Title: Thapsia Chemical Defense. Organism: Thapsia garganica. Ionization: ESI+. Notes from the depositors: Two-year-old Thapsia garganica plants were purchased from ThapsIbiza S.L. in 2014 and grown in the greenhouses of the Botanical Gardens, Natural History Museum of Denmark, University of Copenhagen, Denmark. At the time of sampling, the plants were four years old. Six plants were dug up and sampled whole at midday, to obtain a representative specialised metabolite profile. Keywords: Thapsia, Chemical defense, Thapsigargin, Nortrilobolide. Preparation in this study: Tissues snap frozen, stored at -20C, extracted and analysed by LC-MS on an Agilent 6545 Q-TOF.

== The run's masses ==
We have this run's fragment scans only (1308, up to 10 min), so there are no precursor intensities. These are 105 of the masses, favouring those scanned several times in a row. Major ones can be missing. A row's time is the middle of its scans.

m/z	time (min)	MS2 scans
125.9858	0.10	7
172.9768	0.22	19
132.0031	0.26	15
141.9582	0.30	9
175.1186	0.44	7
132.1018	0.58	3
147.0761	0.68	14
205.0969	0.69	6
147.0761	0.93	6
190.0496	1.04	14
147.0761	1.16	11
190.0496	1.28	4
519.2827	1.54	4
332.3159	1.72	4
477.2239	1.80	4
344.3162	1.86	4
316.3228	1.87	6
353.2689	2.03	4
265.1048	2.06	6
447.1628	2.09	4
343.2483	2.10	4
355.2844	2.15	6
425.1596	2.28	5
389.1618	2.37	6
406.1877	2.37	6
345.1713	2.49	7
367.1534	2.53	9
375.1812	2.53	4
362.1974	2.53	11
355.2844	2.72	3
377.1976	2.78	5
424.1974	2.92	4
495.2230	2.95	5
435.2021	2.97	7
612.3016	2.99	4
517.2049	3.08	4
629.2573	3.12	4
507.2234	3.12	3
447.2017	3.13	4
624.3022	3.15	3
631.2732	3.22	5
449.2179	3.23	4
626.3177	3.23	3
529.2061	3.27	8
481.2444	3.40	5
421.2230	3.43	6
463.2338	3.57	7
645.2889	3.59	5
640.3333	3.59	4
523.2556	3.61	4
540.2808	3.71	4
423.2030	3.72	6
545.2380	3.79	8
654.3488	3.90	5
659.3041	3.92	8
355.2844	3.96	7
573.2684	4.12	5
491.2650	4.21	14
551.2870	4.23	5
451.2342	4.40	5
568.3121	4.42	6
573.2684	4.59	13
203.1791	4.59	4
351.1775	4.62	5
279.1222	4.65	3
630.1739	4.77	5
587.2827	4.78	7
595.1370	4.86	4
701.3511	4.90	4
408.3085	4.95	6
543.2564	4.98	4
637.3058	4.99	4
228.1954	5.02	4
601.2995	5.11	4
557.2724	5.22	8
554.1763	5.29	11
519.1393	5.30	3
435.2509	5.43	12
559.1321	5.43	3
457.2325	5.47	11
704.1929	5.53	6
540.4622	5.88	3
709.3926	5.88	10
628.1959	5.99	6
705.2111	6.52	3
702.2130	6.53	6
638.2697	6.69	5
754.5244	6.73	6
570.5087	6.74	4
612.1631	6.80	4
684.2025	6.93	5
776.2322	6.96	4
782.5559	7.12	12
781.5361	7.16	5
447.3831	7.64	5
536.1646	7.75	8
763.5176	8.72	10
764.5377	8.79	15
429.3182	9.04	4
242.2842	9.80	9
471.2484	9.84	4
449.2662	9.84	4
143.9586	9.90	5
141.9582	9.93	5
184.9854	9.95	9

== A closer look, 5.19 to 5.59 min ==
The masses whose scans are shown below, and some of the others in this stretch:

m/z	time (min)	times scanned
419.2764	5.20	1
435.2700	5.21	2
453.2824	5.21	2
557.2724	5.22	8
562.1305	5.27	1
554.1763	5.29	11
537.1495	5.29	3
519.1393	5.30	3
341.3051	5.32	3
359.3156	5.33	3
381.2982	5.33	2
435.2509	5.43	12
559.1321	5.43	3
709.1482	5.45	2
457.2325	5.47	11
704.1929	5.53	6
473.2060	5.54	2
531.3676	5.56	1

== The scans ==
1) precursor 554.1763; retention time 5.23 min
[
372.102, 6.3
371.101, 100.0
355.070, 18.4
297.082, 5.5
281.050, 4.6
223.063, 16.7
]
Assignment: Likely siloxane background ion.

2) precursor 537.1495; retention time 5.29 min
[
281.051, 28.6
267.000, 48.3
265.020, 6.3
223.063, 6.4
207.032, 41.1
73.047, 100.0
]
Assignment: Likely siloxane background ion.

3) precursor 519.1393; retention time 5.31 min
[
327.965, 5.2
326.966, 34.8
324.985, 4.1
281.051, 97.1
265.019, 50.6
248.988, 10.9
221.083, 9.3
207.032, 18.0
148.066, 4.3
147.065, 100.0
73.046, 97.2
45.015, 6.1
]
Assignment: Likely siloxane background ion.

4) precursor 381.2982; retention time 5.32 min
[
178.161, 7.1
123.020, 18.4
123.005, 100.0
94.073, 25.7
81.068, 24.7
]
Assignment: Probably MG 18:0, C21H42O4, as [M+Na]+. Another ion of the same compound would help confirm this.

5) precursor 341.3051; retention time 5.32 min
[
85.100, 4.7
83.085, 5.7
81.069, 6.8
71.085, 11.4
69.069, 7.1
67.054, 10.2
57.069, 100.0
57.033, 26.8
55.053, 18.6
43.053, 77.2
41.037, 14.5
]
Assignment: Ion C21H41O3+, likely [M+H]+ of C21H40O3; structure open.
Ranked candidates for C21H40O3 [M+H]+: Glycidyl stearate, CCCCCCCCCCCCCCCCCC(=O)OCC1CO1 (33%); oxiran-2-ylmethyl 16-methylheptadecanoate, CC(C)CCCCCCCCCCCCCCC(=O)OCC1CO1 (4%); oxiran-2-ylmethyl 2-octyldecanoate, CCCCCCCCC(CCCCCCCC)C(=O)OCC1CO1 (4%); not listed (59%)
Peak assignments: 43.053 C3H7+; 55.053 C4H7+; 57.033 C3H5O+; 57.069 C4H9+; 67.054 C5H7+; 69.069 C5H9+; 71.085 C5H11+; 81.069 C6H9+; 83.085 C6H11+; 85.100 C6H13+

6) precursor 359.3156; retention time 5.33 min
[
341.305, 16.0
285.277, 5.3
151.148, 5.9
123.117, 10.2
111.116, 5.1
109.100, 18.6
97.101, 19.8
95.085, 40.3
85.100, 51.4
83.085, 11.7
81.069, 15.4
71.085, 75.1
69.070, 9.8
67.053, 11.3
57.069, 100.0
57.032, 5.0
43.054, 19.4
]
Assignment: Comes out with scan 4, and together they fit one molecule, C21H42O4, as [M+Na]+ there and [M+H]+ here. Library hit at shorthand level: MG 18:0 | C21H42O4 | [M+H]+. (monoacylglycerol).
Peak assignments: 57.069 C4H9+; 67.053 C5H7+; 69.070 C5H9+; 71.085 C5H11+; 81.069 C6H9+; 83.085 C6H11+; 85.100 C6H13+; 95.085 C7H11+; 97.101 C7H13+; 109.100 C8H13+; 111.116 C8H15+; 123.117 C9H15+; 151.148 C11H19+; 341.305 C21H41O3+ (H2O lost)

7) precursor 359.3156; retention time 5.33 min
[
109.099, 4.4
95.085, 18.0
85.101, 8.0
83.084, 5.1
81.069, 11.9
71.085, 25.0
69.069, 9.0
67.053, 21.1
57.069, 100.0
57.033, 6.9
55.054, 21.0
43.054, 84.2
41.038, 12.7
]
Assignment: Elutes with scan 4, and together they fit one molecule, C21H42O4, as [M+Na]+ there and [M+H]+ here. So this ion is probably C21H43O4+.
Peak assignments: 41.038 C3H5+; 43.054 C3H7+; 55.054 C4H7+; 57.033 C3H5O+; 57.069 C4H9+; 67.053 C5H7+; 69.069 C5H9+; 71.085 C5H11+; 81.069 C6H9+; 85.101 C6H13+; 95.085 C7H11+

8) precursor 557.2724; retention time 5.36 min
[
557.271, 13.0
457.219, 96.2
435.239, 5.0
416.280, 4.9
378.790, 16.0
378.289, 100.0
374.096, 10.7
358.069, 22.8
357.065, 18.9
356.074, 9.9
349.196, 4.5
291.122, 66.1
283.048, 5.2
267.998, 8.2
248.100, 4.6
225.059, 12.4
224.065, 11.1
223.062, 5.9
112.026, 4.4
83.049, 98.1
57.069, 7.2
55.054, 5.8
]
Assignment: Best ion formula, uncertain: C29H42NaO9+. A better scan would help confirm this.
Peak assignments: 55.054 C4H7+; 57.069 C4H9+; 83.049 C5H7O+; 225.059 C7H13O8+; 291.122 C16H19O5+; 349.196 C18H30NaO5+; 374.096 C17H19NaO8+•; 378.289 C25H39NaO+•; 457.219 C24H34NaO7+; 557.271 precursor

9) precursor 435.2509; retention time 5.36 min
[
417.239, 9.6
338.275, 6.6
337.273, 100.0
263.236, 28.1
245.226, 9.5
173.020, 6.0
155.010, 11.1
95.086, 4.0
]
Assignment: Tentatively the lipid LPA 18:2 (C21H39O7P, [M+H]+).
Peak assignments: 95.086 C7H11+; 155.010 C3H8O5P+; 173.020 C3H10O6P+; 245.226 C18H29+; 263.236 C18H31O+; 337.273 C21H37O3+ (H3PO4 lost); 417.239 C21H38O6P+ (H2O lost)

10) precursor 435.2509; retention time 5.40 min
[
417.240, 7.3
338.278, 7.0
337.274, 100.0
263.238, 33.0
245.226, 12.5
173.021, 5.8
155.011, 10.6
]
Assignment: Composition C21H40O7P+; not identified further. A better scan would help confirm this.

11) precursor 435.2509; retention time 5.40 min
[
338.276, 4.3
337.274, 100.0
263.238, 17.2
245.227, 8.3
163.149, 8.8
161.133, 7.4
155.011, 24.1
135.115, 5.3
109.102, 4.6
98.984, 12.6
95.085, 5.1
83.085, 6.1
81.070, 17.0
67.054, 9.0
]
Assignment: Composition C21H40O7P+; not identified further.

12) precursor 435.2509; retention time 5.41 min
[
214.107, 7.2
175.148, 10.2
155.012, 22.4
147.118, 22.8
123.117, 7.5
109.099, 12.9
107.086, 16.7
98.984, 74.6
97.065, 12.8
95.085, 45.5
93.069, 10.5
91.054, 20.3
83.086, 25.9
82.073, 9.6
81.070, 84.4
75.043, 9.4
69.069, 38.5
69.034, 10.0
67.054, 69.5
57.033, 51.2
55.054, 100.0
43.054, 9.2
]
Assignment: Tentatively the lipid LPA 18:2 (C21H39O7P, [M+H]+). A better scan would help confirm this.
Peak assignments: 43.054 C3H7+; 55.054 C4H7+; 57.033 C3H5O+; 67.054 C5H7+; 69.034 C4H5O+; 69.069 C5H9+; 81.070 C6H9+; 83.086 C6H11+; 91.054 C7H7+; 93.069 C7H9+; 95.085 C7H11+; 97.065 C6H9O+; 98.984 H4O4P+; 107.086 C8H11+; 123.117 C9H15+; 175.148 C13H19+

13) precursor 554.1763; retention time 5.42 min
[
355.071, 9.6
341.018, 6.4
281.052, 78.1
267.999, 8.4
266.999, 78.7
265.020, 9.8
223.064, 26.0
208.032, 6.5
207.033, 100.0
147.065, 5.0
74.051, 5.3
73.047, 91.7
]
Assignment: Likely siloxane background ion.

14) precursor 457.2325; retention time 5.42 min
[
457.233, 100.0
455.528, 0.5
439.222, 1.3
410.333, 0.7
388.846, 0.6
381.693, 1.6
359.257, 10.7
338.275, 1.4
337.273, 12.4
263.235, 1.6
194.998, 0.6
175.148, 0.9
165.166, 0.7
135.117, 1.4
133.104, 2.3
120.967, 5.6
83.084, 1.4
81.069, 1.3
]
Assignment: Elutes with scan 9, and together they fit one molecule, C21H39O7P, as [M+H]+ there and [M+Na]+ here. That would make the ion C21H39NaO7P+.

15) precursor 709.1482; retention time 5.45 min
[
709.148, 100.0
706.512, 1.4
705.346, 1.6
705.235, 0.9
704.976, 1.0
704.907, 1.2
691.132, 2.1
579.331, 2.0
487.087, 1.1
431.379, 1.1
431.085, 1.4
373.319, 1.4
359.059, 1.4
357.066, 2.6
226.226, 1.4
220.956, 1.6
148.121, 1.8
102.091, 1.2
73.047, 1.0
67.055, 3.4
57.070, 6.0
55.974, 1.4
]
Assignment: By mass alone: 102.091 C5H12NO+, 57.070 C4H9+.

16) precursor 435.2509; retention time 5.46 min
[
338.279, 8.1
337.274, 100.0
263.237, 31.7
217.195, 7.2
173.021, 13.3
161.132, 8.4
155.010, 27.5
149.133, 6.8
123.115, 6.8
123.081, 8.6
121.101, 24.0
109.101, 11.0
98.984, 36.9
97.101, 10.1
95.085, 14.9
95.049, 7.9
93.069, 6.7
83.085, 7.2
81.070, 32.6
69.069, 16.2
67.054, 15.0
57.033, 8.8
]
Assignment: Composition C21H40O7P+; not identified further. Class: Glycerophospholipids.
Peak assignments: 57.033 C3H5O+; 67.054 C5H7+; 69.069 C5H9+; 81.070 C6H9+; 83.085 C6H11+; 93.069 C7H9+; 95.049 C6H7O+; 95.085 C7H11+; 97.101 C7H13+; 98.984 H4O4P+; 109.101 C8H13+; 121.101 C9H13+; 123.081 C8H11O+; 123.115 C9H15+; 149.133 C11H17+; 155.010 C3H8O5P+; 161.132 C12H17+; 173.021 C3H10O6P+; 217.195 C16H25+; 263.237 C18H31O+

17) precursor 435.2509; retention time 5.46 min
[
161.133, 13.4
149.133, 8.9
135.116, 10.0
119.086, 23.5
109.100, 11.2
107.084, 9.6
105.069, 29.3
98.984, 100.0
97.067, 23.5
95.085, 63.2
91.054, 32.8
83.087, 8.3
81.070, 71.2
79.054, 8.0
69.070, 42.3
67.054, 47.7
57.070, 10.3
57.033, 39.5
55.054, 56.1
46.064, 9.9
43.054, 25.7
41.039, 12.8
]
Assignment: Tentatively the lipid LPA 18:2 (C21H39O7P, [M+H]+). A better scan would help confirm this.
Peak assignments: 41.039 C3H5+; 43.054 C3H7+; 55.054 C4H7+; 57.033 C3H5O+; 57.070 C4H9+; 67.054 C5H7+; 69.070 C5H9+; 79.054 C6H7+; 81.070 C6H9+; 91.054 C7H7+; 95.085 C7H11+; 98.984 H4O4P+; 105.069 C8H9+; 107.084 C8H11+; 109.100 C8H13+; 135.116 C10H15+

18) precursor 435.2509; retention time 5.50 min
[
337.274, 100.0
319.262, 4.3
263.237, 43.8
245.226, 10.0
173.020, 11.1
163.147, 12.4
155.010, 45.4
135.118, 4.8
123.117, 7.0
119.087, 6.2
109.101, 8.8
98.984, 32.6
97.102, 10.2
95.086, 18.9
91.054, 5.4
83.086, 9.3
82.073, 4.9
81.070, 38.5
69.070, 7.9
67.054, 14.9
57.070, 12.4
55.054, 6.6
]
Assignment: Ion C21H40O7P+, likely [M+H]+ of C21H39O7P; structure open. Class: Glycerophospholipids.
Peak assignments: 55.054 C4H7+; 57.070 C4H9+; 67.054 C5H7+; 69.070 C5H9+; 81.070 C6H9+; 83.086 C6H11+; 91.054 C7H7+; 95.086 C7H11+; 98.984 H4O4P+; 109.101 C8H13+; 123.117 C9H15+; 155.010 C3H8O5P+; 163.147 C12H19+; 173.020 C3H10O6P+; 245.226 C18H29+; 263.237 C18H31O+; 337.274 C21H37O3+ (H3PO4 lost)

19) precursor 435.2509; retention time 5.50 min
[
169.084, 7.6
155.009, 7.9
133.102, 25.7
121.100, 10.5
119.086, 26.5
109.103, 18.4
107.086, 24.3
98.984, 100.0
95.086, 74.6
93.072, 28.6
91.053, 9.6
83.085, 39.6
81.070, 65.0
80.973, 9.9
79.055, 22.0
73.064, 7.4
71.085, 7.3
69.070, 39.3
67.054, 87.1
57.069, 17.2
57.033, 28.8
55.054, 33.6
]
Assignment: Tentatively the lipid LPA 18:2 (C21H39O7P, [M+H]+). A better scan would help confirm this.
Peak assignments: 55.054 C4H7+; 57.033 C3H5O+; 57.069 C4H9+; 67.054 C5H7+; 69.070 C5H9+; 71.085 C5H11+; 73.064 C4H9O+; 79.055 C6H7+; 80.973 H2O3P+; 81.070 C6H9+; 83.085 C6H11+; 91.053 C7H7+; 95.086 C7H11+; 98.984 H4O4P+; 107.086 C8H11+; 121.100 C9H13+; 133.102 C10H13+; 155.009 C3H8O5P+

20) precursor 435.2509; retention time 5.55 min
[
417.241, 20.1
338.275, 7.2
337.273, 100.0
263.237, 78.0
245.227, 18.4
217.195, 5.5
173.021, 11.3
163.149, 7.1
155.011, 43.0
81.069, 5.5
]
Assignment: Tentatively the lipid LPA 18:2 (C21H39O7P, [M+H]+).
Peak assignments: 81.069 C6H9+; 155.011 C3H8O5P+; 163.149 C12H19+; 173.021 C3H10O6P+; 217.195 C16H25+; 263.237 C18H31O+; 337.273 C21H37O3+ (H3PO4 lost)

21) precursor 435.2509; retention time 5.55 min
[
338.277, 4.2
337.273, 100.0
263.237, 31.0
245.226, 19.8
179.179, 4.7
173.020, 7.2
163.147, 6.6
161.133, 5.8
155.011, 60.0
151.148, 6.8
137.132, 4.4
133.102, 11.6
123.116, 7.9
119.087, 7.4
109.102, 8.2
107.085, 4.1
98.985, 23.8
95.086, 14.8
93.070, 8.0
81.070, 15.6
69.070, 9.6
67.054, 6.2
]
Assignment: Ion C21H40O7P+, likely [M+H]+ of C21H39O7P; structure open. Class: Glycerophospholipids.
Peak assignments: 67.054 C5H7+; 69.070 C5H9+; 81.070 C6H9+; 93.070 C7H9+; 95.086 C7H11+; 98.985 H4O4P+; 107.085 C8H11+; 123.116 C9H15+; 133.102 C10H13+; 137.132 C10H17+; 151.148 C11H19+; 155.011 C3H8O5P+; 163.147 C12H19+; 173.020 C3H10O6P+; 179.179 C13H23+; 245.226 C18H29+; 337.273 C21H37O3+ (H3PO4 lost)

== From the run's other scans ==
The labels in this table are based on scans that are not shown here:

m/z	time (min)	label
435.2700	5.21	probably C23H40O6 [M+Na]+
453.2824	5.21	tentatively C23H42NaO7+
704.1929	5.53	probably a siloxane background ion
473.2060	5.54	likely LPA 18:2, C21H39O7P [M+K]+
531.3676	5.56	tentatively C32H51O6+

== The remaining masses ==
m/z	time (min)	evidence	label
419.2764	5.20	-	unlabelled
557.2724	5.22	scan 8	tentatively C29H42NaO9+
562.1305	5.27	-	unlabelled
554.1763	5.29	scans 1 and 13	probably a siloxane background ion
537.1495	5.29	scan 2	probably a siloxane background ion
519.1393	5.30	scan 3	probably a siloxane background ion
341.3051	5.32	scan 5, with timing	probably [M+H-H2O]+ of the molecule that gives 359.3156 (putatively MG 18:0)
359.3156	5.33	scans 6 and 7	putatively MG 18:0, C21H42O4 [M+H]+
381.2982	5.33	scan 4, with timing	probably [M+Na]+ of the molecule that gives 359.3156 (putatively MG 18:0)
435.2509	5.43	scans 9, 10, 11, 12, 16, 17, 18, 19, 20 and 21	tentatively LPA 18:2, C21H39O7P [M+H]+
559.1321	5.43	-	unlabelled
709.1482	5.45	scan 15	unlabelled
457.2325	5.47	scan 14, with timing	probably [M+Na]+ of the molecule that gives 473.2060 (likely LPA 18:2)

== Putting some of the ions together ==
- At 5.33 min, 3 masses probably come from one molecule, putatively MG 18:0 (C21H42O4): 359.3156 [M+H]+, 381.2982 [M+Na]+ and 341.3051 [M+H-H2O]+.
- At 5.54 min, 2 masses probably come from one molecule, likely LPA 18:2 (C21H39O7P): 473.2060 [M+K]+ and 457.2325 [M+Na]+.